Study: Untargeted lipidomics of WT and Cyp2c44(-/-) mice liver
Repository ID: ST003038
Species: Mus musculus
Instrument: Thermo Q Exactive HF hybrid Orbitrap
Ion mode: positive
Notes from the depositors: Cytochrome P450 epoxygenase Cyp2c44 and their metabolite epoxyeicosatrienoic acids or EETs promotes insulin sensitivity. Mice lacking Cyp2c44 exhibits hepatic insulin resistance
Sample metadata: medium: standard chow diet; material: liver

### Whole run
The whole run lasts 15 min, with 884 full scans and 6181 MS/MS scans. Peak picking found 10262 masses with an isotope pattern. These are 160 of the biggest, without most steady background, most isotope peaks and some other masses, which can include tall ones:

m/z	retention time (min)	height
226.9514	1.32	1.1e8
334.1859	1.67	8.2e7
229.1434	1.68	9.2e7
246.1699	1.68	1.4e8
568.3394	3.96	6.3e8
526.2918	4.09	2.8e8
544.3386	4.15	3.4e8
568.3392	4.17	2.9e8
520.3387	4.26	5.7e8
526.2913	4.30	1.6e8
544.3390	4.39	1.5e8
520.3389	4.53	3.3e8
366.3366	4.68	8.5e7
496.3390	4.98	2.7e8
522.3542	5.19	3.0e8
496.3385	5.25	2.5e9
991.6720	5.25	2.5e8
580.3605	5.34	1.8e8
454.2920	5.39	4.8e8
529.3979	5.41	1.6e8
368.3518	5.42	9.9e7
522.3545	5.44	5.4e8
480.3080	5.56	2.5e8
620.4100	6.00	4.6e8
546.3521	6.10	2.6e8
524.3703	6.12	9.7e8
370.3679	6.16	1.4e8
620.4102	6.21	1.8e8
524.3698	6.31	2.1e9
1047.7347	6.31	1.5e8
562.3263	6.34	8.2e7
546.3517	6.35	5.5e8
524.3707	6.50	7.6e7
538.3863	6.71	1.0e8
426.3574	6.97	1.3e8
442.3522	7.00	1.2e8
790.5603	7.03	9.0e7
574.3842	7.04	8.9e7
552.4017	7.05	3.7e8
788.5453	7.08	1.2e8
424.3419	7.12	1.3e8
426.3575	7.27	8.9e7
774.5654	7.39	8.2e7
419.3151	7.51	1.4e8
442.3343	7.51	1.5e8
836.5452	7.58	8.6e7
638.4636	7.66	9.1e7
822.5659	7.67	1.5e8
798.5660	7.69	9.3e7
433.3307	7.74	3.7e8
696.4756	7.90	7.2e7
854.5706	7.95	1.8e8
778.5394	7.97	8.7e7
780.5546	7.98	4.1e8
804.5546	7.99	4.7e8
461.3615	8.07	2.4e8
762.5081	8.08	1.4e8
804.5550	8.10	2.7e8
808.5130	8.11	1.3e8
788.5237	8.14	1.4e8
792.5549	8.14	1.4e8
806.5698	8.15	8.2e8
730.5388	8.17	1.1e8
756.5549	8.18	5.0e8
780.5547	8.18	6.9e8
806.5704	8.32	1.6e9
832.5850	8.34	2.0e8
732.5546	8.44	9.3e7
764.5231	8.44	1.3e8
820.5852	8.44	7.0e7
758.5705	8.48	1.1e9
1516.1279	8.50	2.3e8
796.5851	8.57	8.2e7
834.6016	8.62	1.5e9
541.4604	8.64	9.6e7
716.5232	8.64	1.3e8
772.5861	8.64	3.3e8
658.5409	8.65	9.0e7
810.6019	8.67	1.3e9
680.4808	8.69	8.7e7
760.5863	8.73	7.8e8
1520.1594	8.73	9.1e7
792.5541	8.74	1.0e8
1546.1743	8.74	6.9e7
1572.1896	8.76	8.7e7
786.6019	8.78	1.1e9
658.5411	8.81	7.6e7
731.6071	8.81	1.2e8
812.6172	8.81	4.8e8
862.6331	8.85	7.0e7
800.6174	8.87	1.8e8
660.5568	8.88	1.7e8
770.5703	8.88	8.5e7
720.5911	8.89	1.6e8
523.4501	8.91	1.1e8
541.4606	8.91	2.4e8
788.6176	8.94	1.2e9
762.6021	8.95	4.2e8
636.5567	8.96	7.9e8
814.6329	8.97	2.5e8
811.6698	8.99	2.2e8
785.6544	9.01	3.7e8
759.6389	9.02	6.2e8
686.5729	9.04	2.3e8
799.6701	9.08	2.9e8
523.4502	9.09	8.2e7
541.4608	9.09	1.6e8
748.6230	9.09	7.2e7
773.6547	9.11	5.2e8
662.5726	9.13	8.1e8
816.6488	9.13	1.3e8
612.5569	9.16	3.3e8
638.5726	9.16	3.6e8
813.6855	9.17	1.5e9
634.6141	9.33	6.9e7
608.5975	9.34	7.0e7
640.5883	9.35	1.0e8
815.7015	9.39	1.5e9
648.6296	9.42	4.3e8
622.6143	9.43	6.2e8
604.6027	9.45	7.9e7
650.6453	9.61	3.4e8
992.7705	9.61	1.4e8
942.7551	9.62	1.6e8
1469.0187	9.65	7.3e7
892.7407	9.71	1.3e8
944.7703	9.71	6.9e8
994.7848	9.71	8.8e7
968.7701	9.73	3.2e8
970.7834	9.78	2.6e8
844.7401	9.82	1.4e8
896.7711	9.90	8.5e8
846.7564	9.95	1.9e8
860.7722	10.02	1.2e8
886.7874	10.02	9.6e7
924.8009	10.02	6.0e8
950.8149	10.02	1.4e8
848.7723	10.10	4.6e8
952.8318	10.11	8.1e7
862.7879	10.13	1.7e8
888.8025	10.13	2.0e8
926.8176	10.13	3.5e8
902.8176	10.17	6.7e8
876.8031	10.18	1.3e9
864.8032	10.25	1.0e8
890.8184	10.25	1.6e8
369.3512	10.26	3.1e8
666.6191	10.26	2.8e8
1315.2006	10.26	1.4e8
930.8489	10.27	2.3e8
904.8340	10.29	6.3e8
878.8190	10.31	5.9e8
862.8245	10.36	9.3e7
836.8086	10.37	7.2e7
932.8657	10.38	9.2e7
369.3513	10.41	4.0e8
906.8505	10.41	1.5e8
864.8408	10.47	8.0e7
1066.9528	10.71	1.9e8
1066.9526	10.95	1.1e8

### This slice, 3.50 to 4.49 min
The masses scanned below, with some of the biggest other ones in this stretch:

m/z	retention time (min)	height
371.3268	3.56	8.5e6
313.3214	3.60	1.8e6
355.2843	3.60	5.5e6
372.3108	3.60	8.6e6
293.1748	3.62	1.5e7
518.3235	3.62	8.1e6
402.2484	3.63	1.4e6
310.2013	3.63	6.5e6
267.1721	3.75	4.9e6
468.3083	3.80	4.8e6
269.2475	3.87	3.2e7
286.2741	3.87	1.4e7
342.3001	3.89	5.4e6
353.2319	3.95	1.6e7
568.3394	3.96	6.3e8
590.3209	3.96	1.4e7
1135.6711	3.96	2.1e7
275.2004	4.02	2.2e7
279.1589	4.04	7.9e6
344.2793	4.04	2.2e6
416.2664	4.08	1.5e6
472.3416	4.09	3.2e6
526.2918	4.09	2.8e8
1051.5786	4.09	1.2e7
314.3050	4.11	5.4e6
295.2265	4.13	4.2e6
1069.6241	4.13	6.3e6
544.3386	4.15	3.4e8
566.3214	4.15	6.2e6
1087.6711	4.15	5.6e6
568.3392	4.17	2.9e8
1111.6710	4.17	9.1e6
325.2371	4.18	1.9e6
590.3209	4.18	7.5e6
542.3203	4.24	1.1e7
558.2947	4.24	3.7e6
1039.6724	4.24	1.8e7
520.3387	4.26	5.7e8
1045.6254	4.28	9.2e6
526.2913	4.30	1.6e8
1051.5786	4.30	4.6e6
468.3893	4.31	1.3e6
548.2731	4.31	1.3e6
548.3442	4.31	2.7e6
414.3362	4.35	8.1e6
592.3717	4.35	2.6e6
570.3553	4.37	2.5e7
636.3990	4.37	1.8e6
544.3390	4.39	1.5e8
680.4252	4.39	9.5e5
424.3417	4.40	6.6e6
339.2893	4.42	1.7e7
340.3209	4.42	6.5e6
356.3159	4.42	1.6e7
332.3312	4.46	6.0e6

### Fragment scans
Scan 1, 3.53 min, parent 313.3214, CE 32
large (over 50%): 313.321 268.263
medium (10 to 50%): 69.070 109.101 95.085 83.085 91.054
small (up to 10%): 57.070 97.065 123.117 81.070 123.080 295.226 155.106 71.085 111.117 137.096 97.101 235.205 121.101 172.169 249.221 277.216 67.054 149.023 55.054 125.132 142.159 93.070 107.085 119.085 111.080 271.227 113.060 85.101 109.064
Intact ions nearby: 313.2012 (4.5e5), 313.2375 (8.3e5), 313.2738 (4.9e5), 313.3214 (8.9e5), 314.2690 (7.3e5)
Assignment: Ion formula probably C19H41N2O+. The spectrum may be mixed.
Possible structures for C19H40N2O [M+H]+ (probability): N-[3-(dimethylamino)propyl]tetradecanamide, CCCCCCCCCCCCCC(=O)NCCCN(C)C, p=14% | other, p=86%
Annotated peaks: 313.321: precursor | 268.263: C17H34NO+ loss of C2H7N | 172.169: C10H22NO+ loss of C9H19N | 142.159: C9H20N+ loss of C10H21NO | 137.096: C9H13O+ | 125.132: C9H17+ loss of C10H24N2O | 119.085: C9H11+ | 111.117: C8H15+ | 111.080: C7H11O+ | 109.101: C8H13+ | 109.064: C7H9O+ | 107.085: C8H11+ | 97.101: C7H13+ | 97.065: C6H9O+ | 95.085: C7H11+ | 93.070: C7H9+ | 91.054: C7H7+ | 85.101: C6H13+ | 83.085: C6H11+ | 81.070: C6H9+ | 71.085: C5H11+ | 69.070: C5H9+ | 67.054: C5H7+ | 57.070: C4H9+ | 55.054: C4H7+

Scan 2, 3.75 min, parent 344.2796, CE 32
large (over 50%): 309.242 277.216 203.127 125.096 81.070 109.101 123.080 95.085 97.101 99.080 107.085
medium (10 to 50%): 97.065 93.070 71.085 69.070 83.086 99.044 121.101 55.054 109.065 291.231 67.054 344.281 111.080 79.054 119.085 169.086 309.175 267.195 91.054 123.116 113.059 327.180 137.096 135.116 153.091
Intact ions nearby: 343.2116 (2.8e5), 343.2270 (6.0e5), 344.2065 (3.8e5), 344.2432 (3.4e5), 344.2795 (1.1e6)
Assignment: Ion C19H38NO4+, likely [M+NH4]+ of C19H34O4; structure open. The spectrum may be mixed.
Annotated peaks: 344.281: precursor | 309.242: C19H33O3+ loss of H2O + NH3 | 291.231: C19H31O2+ loss of 2 H2O + NH3 | 277.216: C18H29O2+ | 267.195: C16H27O3+ | 203.127: C10H19O4+ loss of C9H19N | 169.086: C9H13O3+ | 153.091: C9H13O2+ | 137.096: C9H13O+ | 135.116: C10H15+ | 125.096: C8H13O+ | 119.085: C9H11+ | 113.059: C6H9O2+ | 111.080: C7H11O+ | 109.101: C8H13+ | 109.065: C7H9O+ | 107.085: C8H11+ | 99.080: C6H11O+ | 99.044: C5H7O2+ | 97.101: C7H13+ | 97.065: C6H9O+ | 95.085: C7H11+ | 93.070: C7H9+ | 91.054: C7H7+ | 83.086: C6H11+ | 81.070: C6H9+ | 79.054: C6H7+ | 71.085: C5H11+ | 69.070: C5H9+ | 67.054: C5H7+ | 55.054: C4H7+

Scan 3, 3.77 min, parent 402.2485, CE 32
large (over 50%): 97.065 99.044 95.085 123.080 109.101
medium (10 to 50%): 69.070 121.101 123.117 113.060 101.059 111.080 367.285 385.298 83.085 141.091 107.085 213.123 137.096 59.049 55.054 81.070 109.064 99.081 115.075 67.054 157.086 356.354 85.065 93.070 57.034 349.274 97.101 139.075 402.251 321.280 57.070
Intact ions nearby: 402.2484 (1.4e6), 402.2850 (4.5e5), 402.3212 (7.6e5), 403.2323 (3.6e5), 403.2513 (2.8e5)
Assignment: Ion formula probably C20H36NO7+. The spectrum may be mixed.
Annotated peaks: 402.251: precursor | 157.086: C8H13O3+ | 141.091: C8H13O2+ | 139.075: C8H11O2+ | 137.096: C9H13O+ | 115.075: C6H11O2+ | 113.060: C6H9O2+ | 111.080: C7H11O+ | 109.101: C8H13+ | 109.064: C7H9O+ | 107.085: C8H11+ | 101.059: C5H9O2+ | 99.081: C6H11O+ | 99.044: C5H7O2+ | 97.101: C7H13+ | 97.065: C6H9O+ | 95.085: C7H11+ | 93.070: C7H9+ | 85.065: C5H9O+ | 83.085: C6H11+ | 81.070: C6H9+ | 69.070: C5H9+ | 67.054: C5H7+ | 59.049: C3H7O+ | 57.070: C4H9+ | 57.034: C3H5O+ | 55.054: C4H7+

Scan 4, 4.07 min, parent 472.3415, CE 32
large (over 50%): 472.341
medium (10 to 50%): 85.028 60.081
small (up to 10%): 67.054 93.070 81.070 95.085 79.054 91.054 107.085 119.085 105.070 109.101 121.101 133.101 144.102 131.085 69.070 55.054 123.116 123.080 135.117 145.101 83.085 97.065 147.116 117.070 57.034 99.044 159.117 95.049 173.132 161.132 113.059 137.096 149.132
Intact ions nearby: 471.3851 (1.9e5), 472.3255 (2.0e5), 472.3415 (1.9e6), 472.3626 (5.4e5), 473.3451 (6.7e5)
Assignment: Ion formula C29H46NO4+; adduct and structure open. Class: Fatty Acyls.
Annotated peaks: 472.341: precursor | 147.116: C11H15+ | 145.101: C11H13+ | 144.102: C7H14NO2+ | 135.117: C10H15+ | 133.101: C10H13+ | 131.085: C10H11+ | 119.085: C9H11+ | 117.070: C9H9+ | 109.101: C8H13+ | 107.085: C8H11+ | 105.070: C8H9+ | 99.044: C5H7O2+ | 97.065: C6H9O+ | 95.085: C7H11+ | 93.070: C7H9+ | 91.054: C7H7+ | 85.028: C4H5O2+ | 83.085: C6H11+ | 81.070: C6H9+ | 79.054: C6H7+ | 69.070: C5H9+ | 67.054: C5H7+ | 60.081: C3H10N+ | 57.034: C3H5O+ | 55.054: C4H7+

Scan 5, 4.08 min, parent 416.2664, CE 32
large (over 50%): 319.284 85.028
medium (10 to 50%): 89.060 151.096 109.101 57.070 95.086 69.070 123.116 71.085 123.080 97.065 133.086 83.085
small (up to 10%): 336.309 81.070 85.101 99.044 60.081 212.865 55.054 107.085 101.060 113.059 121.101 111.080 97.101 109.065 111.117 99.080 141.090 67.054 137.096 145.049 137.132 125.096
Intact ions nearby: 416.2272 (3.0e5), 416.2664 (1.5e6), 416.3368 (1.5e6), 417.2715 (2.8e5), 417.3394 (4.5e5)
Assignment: Fragments with one fitting formula: 109.101 C8H13+, 107.085 C8H11+, 97.101 C7H13+, 95.086 C7H11+, 89.060 C4H9O2+, 85.101 C6H13+, 85.028 C4H5O2+, 83.085 C6H11+, 81.070 C6H9+, 71.085 C5H11+, 69.070 C5H9+, 60.081 C3H10N+, 57.070 C4H9+, 55.054 C4H7+. Often a marker: 89.060 (polyethylene glycol unit), 85.028 (the acylcarnitine marker); isomers are possible. Candidate ion formulas, none certain: C20H39N3O4P+ 0.23. The spectrum may be mixed.

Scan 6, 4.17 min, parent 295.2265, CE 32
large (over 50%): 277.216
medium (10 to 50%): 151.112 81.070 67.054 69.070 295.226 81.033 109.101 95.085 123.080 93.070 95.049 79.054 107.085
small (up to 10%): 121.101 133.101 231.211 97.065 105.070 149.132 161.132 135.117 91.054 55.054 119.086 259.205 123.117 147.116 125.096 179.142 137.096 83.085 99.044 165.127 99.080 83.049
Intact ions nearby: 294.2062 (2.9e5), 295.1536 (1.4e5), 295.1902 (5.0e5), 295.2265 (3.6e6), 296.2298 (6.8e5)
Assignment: A weak lead: FA 18:3;O, C18H30O3, [M+H]+.
Annotated peaks: 295.226: precursor | 277.216: C18H29O2+ loss of H2O | 259.205: C18H27O+ loss of 2 H2O | 231.211: C17H27+ loss of CH2O2 + H2O | 179.142: C12H19O+ loss of C6H12O2 | 165.127: C11H17O+ loss of C7H14O2 | 161.132: C12H17+ loss of C6H14O3 | 151.112: C10H15O+ loss of C8H16O2 | 149.132: C11H17+ loss of C7H14O3 | 147.116: C11H15+ loss of C7H16O3 | 137.096: C9H13O+ loss of C9H18O2 | 135.117: C10H15+ loss of C8H16O3 | 133.101: C10H13+ loss of C8H18O3 | 125.096: C8H13O+ loss of C10H18O2 | 119.086: C9H11+ loss of C9H20O3 | 109.101: C8H13+ loss of C10H18O3 | 107.085: C8H11+ loss of C10H20O3 | 105.070: C8H9+ loss of C10H22O3 | 99.080: C6H11O+ loss of C12H20O2 | 99.044: C5H7O2+ loss of C13H24O | 97.065: C6H9O+ loss of C12H22O2 | 95.085: C7H11+ | 95.049: C6H7O+ | 93.070: C7H9+ | 91.054: C7H7+ | 83.085: C6H11+ | 83.049: C5H7O+ | 81.070: C6H9+ | 81.033: C5H5O+ | 79.054: C6H7+ | 69.070: C5H9+ | 67.054: C5H7+ | 55.054: C4H7+

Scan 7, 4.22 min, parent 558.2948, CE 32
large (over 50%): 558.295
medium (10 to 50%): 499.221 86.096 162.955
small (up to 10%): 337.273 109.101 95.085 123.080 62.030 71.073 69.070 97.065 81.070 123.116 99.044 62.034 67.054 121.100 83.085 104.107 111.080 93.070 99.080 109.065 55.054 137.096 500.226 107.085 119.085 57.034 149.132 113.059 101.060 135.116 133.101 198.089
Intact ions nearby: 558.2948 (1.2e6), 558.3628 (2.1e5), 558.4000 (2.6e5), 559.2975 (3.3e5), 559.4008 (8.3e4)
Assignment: Ion C26H50KNO7P+, likely [M+K]+ of C26H50NO7P; structure open.
Annotated peaks: 558.295: precursor | 499.221: C23H41KO7P+ loss of C3H9N | 337.273: C21H37O3+ | 162.955: C2H5KO4P+ | 109.101: C8H13+ | 104.107: C5H14NO+ | 99.044: C5H7O2+ | 97.065: C6H9O+ | 95.085: C7H11+ | 86.096: C5H12N+ | 83.085: C6H11+ | 81.070: C6H9+ | 69.070: C5H9+ | 67.054: C5H7+

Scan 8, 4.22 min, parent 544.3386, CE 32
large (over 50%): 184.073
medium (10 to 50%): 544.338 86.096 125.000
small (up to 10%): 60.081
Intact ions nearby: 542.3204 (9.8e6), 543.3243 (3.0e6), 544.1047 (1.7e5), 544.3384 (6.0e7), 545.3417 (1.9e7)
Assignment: A weak lead: LPC 20:4, C28H50NO7P, [M+H]+.
Annotated peaks: 544.338: precursor | 184.073: C5H15NO4P+ | 125.000: C2H6O4P+ | 86.096: C5H12N+

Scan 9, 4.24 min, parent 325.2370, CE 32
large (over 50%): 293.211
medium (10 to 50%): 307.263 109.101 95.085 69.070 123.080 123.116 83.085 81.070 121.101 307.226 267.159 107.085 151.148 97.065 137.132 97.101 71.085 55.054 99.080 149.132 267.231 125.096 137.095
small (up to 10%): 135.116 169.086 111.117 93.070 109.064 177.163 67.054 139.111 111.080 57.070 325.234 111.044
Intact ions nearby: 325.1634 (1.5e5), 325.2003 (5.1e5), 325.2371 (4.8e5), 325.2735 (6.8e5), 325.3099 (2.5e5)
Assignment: Ion C19H33O4+, likely [M+H]+ of C19H32O4; structure open. The spectrum may be mixed.
Annotated peaks: 325.234: precursor | 307.226: C19H31O3+ loss of H2O | 293.211: C18H29O3+ loss of CH4O | 267.231: C17H31O2+ loss of C2H2O2 | 267.159: C15H23O4+ loss of C4H10 | 177.163: C13H21+ loss of C6H12O4 | 169.086: C9H13O3+ loss of C10H20O | 151.148: C11H19+ loss of C8H14O4 | 149.132: C11H17+ loss of C8H16O4 | 139.111: C9H15O+ loss of C10H18O3 | 137.132: C10H17+ loss of C9H16O4 | 137.095: C9H13O+ loss of C10H20O3 | 135.116: C10H15+ loss of C9H18O4 | 125.096: C8H13O+ | 111.117: C8H15+ | 111.080: C7H11O+ | 111.044: C6H7O2+ | 109.101: C8H13+ | 109.064: C7H9O+ | 107.085: C8H11+ | 99.080: C6H11O+ | 97.101: C7H13+ | 97.065: C6H9O+ | 95.085: C7H11+ | 93.070: C7H9+ | 83.085: C6H11+ | 81.070: C6H9+ | 71.085: C5H11+ | 69.070: C5H9+ | 67.054: C5H7+ | 57.070: C4H9+ | 55.054: C4H7+

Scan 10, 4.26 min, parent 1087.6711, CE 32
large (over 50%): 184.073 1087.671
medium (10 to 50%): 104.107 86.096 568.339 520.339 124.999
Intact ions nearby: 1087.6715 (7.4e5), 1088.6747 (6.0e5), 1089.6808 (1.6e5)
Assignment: Appears at about the same time as scan 8, and together they fit one molecule, C28H50NO7P, as [M+H]+ there and [2M+H]+ here. So this ion is probably C56H101N2O14P2+.
Annotated peaks: 1087.671: precursor | 184.073: C5H15NO4P+ | 124.999: C2H6O4P+ | 104.107: C5H14NO+ | 86.096: C5H12N+

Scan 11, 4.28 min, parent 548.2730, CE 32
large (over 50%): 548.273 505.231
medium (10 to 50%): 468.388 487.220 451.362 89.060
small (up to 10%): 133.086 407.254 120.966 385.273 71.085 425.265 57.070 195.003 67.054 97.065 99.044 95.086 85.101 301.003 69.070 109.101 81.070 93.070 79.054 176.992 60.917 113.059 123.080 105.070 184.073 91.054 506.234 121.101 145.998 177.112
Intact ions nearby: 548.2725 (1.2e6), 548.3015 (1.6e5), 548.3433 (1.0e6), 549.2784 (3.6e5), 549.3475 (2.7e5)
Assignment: Likely the lipid LPE 22:6 (C27H44NO7P, [M+Na]+). A better scan would help confirm this.
Annotated peaks: 548.273: precursor | 505.231: C25H39NaO7P+ loss of C2H5N | 487.220: C25H37NaO6P+ loss of C2H7NO | 195.003: C3H9NaO6P+ | 176.992: C3H7NaO5P+ | 113.059: C6H9O2+ | 109.101: C8H13+ | 105.070: C8H9+ | 99.044: C5H7O2+ | 97.065: C6H9O+ | 95.086: C7H11+ | 93.070: C7H9+ | 85.101: C6H13+ | 81.070: C6H9+ | 79.054: C6H7+ | 71.085: C5H11+ | 69.070: C5H9+ | 67.054: C5H7+ | 57.070: C4H9+

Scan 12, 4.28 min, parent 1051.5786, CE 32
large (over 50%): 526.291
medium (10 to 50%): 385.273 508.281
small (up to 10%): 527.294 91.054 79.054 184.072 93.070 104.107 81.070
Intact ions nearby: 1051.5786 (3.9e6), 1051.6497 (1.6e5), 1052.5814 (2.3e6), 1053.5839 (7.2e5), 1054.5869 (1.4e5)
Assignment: Appears at about the same time as scan 11, and the two masses fit one molecule, C27H44NO7P, as [M+Na]+ there and [2M+H]+ here. The ion is then C54H89N2O14P2+.

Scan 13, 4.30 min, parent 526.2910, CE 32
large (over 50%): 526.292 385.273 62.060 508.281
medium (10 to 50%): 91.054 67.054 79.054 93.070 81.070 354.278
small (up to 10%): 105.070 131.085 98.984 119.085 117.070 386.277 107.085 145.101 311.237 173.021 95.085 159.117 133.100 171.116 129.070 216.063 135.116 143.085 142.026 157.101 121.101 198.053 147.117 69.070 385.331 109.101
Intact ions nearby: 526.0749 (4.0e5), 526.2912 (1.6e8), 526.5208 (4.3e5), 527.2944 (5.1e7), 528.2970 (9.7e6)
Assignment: Comes out with scan 11, and together they fit one molecule, C27H44NO7P, as [M+Na]+ there and [M+H]+ here. Level 3: LPE 22:6 | C27H44NO7P | [M+H]+.
Annotated peaks: 526.292: precursor | 508.281: C27H43NO6P+ loss of H2O | 385.273: C25H37O3+ loss of C2H8NO4P | 311.237: C22H31O+ | 216.063: C5H15NO6P+ | 173.021: C3H10O6P+ | 171.116: C13H15+ | 159.117: C12H15+ | 145.101: C11H13+ | 135.116: C10H15+ | 133.100: C10H13+ | 131.085: C10H11+ | 129.070: C10H9+ | 119.085: C9H11+ | 117.070: C9H9+ | 107.085: C8H11+ | 105.070: C8H9+ | 98.984: H4O4P+ | 95.085: C7H11+ | 93.070: C7H9+ | 91.054: C7H7+ | 81.070: C6H9+ | 79.054: C6H7+ | 67.054: C5H7+ | 62.060: C2H8NO+

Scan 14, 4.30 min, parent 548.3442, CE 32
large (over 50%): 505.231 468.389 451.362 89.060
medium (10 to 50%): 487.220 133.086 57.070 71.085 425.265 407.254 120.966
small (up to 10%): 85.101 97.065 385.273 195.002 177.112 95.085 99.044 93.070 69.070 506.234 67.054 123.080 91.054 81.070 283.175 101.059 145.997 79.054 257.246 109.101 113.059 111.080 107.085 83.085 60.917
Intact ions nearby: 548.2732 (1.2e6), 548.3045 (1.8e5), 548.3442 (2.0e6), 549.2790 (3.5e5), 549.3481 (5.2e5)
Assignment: Losses from the precursor: SO3 to 468.389. Fragments with one fitting formula: 95.085 C7H11+, 93.070 C7H9+, 89.060 C4H9O2+, 85.101 C6H13+, 71.085 C5H11+, 69.070 C5H9+, 67.054 C5H7+, 57.070 C4H9+. Often a marker: 89.060 (polyethylene glycol unit); isomers are possible.

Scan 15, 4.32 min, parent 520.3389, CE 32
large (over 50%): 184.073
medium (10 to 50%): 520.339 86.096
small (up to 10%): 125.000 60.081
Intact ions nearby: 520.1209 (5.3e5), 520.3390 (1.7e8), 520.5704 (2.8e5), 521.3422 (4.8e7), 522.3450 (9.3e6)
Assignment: Appears at about the same time as scan 7, and the two masses fit one molecule, C26H50NO7P, as [M+K]+ there and [M+H]+ here. [M+H]+ of LPC 18:2, C26H50NO7P; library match, given at the level the spectrum supports. (lysophosphatidylcholine).
Annotated peaks: 520.339: precursor | 184.073: C5H15NO4P+ | 125.000: C2H6O4P+ | 86.096: C5H12N+

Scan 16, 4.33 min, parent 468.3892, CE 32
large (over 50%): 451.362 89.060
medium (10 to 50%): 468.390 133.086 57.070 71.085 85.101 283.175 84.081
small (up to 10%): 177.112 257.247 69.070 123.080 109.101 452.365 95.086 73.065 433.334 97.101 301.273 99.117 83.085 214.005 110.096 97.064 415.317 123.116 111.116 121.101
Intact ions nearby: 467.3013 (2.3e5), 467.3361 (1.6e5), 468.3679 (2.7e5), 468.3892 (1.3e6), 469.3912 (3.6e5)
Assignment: Tentatively Hexaethylene glycol monododecyl ether, CCCCCCCCCCCCOCCOCCOCCOCCOCCOCCO or a related isomer (C24H50O7, [M+NH4]+). Class: Organooxygen compounds.
Possible structures for C24H50O7 [M+NH4]+ (probability): Hexaethylene glycol monododecyl ether, CCCCCCCCCCCCOCCOCCOCCOCCOCCOCCO, p=37% | other, p=63%
Annotated peaks: 468.390: precursor | 451.362: C24H51O7+ loss of NH3 | 283.175: C12H27O7+ loss of C12H27N | 257.247: C16H33O2+ | 109.101: C8H13+ | 85.101: C6H13+ | 71.085: C5H11+ | 69.070: C5H9+ | 57.070: C4H9+

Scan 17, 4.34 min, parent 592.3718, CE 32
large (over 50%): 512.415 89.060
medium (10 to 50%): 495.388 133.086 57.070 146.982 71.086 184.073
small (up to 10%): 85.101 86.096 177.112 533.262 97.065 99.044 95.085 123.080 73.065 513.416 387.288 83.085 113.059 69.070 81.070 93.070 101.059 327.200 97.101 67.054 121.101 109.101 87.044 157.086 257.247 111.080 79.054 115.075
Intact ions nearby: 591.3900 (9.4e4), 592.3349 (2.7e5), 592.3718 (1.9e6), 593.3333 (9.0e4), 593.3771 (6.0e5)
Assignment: Ion C26H58NO11S+, likely [M+NH4]+ of C26H54O11S; structure open.
Possible structures for C26H54O11S [M+NH4]+ (probability): CCCCCCCCCCCCOCCOCCOCCOCCOCCOCCOCCOS(=O)(=O)O, p=52% | other, p=48%
Annotated peaks: 495.388: C26H55O8+ loss of H3NO3S | 177.112: C8H17O4+ | 133.086: C6H13O3+ | 99.044: C5H7O2+ | 97.065: C6H9O+ | 95.085: C7H11+ | 89.060: C4H9O2+ | 85.101: C6H13+ | 71.086: C5H11+ | 57.070: C4H9+

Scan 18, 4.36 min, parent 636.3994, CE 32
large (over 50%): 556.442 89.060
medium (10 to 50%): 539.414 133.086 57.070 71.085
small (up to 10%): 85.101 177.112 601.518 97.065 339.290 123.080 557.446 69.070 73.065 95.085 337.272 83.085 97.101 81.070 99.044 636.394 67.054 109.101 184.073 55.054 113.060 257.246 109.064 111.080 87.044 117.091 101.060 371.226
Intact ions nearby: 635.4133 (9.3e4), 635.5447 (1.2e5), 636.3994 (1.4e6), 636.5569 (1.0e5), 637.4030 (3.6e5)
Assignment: Ion formula probably C28H62NO12S+.
Annotated peaks: 636.394: precursor | 539.414: C28H59O9+ loss of H3NO3S | 339.290: C21H39O3+ | 177.112: C8H17O4+ | 133.086: C6H13O3+ | 97.065: C6H9O+ | 95.085: C7H11+ | 89.060: C4H9O2+ | 85.101: C6H13+ | 73.065: C4H9O+ | 71.085: C5H11+ | 69.070: C5H9+ | 57.070: C4H9+

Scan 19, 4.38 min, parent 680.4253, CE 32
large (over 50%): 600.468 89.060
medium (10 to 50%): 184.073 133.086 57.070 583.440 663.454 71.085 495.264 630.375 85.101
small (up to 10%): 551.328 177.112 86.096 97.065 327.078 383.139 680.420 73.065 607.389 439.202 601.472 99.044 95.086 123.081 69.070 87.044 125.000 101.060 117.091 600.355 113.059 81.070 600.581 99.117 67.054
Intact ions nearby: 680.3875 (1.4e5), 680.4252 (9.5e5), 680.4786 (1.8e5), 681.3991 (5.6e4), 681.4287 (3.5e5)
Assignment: Losses from the precursor: SO3 to 600.468. Fragments with one fitting formula: 89.060 C4H9O2+, 86.096 C5H12N+, 85.101 C6H13+, 71.085 C5H11+, 57.070 C4H9+. Often a marker: 89.060 (polyethylene glycol unit); isomers are possible.

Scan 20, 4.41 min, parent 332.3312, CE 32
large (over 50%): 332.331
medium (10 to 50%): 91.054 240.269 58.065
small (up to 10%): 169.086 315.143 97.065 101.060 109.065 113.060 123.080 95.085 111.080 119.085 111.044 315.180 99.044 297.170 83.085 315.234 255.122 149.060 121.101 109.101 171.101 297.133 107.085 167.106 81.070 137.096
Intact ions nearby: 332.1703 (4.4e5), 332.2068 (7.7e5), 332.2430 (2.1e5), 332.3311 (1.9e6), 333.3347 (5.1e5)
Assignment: Likely Benzyl-dimethyl-tetradecylammonium, CCCCCCCCCCCCCC[N+](C)(C)Cc1ccccc1 or a close isomer (C23H42N, [M]+). Class: Benzene and substituted derivatives.
Annotated peaks: 332.331: precursor | 240.269: C16H34N+ loss of C7H8 | 91.054: C7H7+ | 58.065: C3H8N+

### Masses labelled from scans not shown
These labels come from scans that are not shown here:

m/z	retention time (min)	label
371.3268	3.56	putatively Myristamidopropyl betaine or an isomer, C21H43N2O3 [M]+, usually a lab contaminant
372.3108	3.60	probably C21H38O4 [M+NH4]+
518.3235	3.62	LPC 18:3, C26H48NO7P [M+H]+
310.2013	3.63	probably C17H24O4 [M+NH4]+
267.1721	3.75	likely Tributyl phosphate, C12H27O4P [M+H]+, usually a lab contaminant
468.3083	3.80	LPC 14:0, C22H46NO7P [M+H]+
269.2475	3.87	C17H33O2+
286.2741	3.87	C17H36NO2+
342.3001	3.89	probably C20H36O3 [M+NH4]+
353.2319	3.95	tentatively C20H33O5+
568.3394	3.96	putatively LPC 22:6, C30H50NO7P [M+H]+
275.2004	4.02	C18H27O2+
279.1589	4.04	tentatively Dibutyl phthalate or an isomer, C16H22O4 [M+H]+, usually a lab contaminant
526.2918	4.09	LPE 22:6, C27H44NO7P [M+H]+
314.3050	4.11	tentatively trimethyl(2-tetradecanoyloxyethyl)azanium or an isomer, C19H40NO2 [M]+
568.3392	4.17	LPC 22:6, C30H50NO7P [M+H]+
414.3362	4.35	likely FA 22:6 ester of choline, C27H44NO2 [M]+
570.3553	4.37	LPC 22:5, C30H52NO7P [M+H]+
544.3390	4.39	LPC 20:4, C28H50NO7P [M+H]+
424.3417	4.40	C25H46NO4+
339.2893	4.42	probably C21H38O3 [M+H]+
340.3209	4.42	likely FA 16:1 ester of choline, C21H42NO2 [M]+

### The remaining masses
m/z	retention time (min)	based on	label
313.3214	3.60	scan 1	tentatively C19H41N2O+ (the spectrum may be mixed)
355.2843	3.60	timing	probably [M+H]+ of the molecule that gives 372.3108 (C21H38O4)
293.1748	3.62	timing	probably [M+H]+ of the molecule that gives 310.2013 (C17H24O4)
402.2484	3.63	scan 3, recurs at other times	tentatively C20H36NO7+ (the spectrum may be mixed) (perhaps background, or a peak's tail)
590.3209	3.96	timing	probably [M+Na]+ of the molecule that gives 568.3394 (putatively LPC 22:6)
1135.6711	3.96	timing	probably [2M+H]+ of the molecule that gives 568.3394 (putatively LPC 22:6)
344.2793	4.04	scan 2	probably C19H34O4 [M+NH4]+ (the spectrum may be mixed)
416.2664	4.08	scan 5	unknown
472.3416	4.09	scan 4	C29H46NO4+
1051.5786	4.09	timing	probably [2M+H]+ of the molecule that gives 526.2918 (LPE 22:6)
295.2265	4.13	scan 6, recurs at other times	tentatively FA 18:3;O, C18H30O3 [M+H]+ (perhaps background, or a peak's tail)
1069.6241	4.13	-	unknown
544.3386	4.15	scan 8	tentatively LPC 20:4, C28H50NO7P [M+H]+
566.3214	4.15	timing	probably [M+Na]+ of the molecule that gives 544.3386 (tentatively LPC 20:4)
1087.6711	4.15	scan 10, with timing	probably [2M+H]+ of the molecule that gives 544.3386 (tentatively LPC 20:4)
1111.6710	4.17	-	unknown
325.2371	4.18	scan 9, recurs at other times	probably C19H32O4 [M+H]+ (the spectrum may be mixed) (perhaps background, or a peak's tail)
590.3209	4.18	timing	probably [M+Na]+ of the molecule that gives 568.3392 (LPC 22:6)
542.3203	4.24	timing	probably [M+Na]+ of the molecule that gives 520.3387 (putatively LPC 18:2)
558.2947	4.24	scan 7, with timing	probably [M+K]+ of the molecule that gives 520.3387 (putatively LPC 18:2)
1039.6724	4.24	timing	probably [2M+H]+ of the molecule that gives 520.3387 (putatively LPC 18:2)
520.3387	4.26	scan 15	putatively LPC 18:2, C26H50NO7P [M+H]+
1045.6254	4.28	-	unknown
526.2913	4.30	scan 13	LPE 22:6, C27H44NO7P [M+H]+
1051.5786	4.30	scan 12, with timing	probably [2M+H]+ of the molecule that gives 526.2913 (LPE 22:6)
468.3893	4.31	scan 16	tentatively Hexaethylene glycol monododecyl ether or an isomer, C24H50O7 [M+NH4]+, usually a lab contaminant
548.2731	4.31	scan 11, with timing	probably [M+Na]+ of the molecule that gives 526.2913 (LPE 22:6)
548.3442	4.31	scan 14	unknown
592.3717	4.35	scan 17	probably C26H54O11S [M+NH4]+
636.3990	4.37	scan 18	tentatively C28H62NO12S+
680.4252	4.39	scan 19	unknown
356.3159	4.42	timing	probably [M+NH4]+ of the molecule that gives 339.2893 (C21H38O3)
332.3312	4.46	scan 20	likely Benzyl-dimethyl-tetradecylammonium or an isomer, C23H42N [M]+, usually a lab contaminant

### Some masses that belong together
- At 3.60 min, 2 masses probably come from one molecule, C21H38O4: 372.3108 [M+NH4]+ and 355.2843 [M+H]+.
- At 3.63 min, 2 masses probably come from one molecule, C17H24O4: 310.2013 [M+NH4]+ and 293.1748 [M+H]+.
- At 3.96 min, 3 masses probably come from one molecule, putatively LPC 22:6 (C30H50NO7P): 568.3394 [M+H]+, 590.3209 [M+Na]+ and 1135.6711 [2M+H]+.
- At 4.09 min, 2 masses probably come from one molecule, LPE 22:6 (C27H44NO7P): 526.2918 [M+H]+ and 1051.5786 [2M+H]+.
- At 4.15 min, 3 masses probably come from one molecule, tentatively LPC 20:4 (C28H50NO7P): 544.3386 [M+H]+, 566.3214 [M+Na]+ and 1087.6711 [2M+H]+.
- At 4.17 min, 2 masses probably come from one molecule, LPC 22:6 (C30H50NO7P): 568.3392 [M+H]+ and 590.3209 [M+Na]+.
- At 4.26 min, 4 masses probably come from one molecule, putatively LPC 18:2 (C26H50NO7P): 520.3387 [M+H]+, 542.3203 [M+Na]+, 558.2947 [M+K]+ and 1039.6724 [2M+H]+.
- At 4.30 min, 3 masses probably come from one molecule, LPE 22:6 (C27H44NO7P): 526.2913 [M+H]+, 548.2731 [M+Na]+ and 1051.5786 [2M+H]+.
- At 4.42 min, 2 masses probably come from one molecule, C21H38O3: 339.2893 [M+H]+ and 356.3159 [M+NH4]+.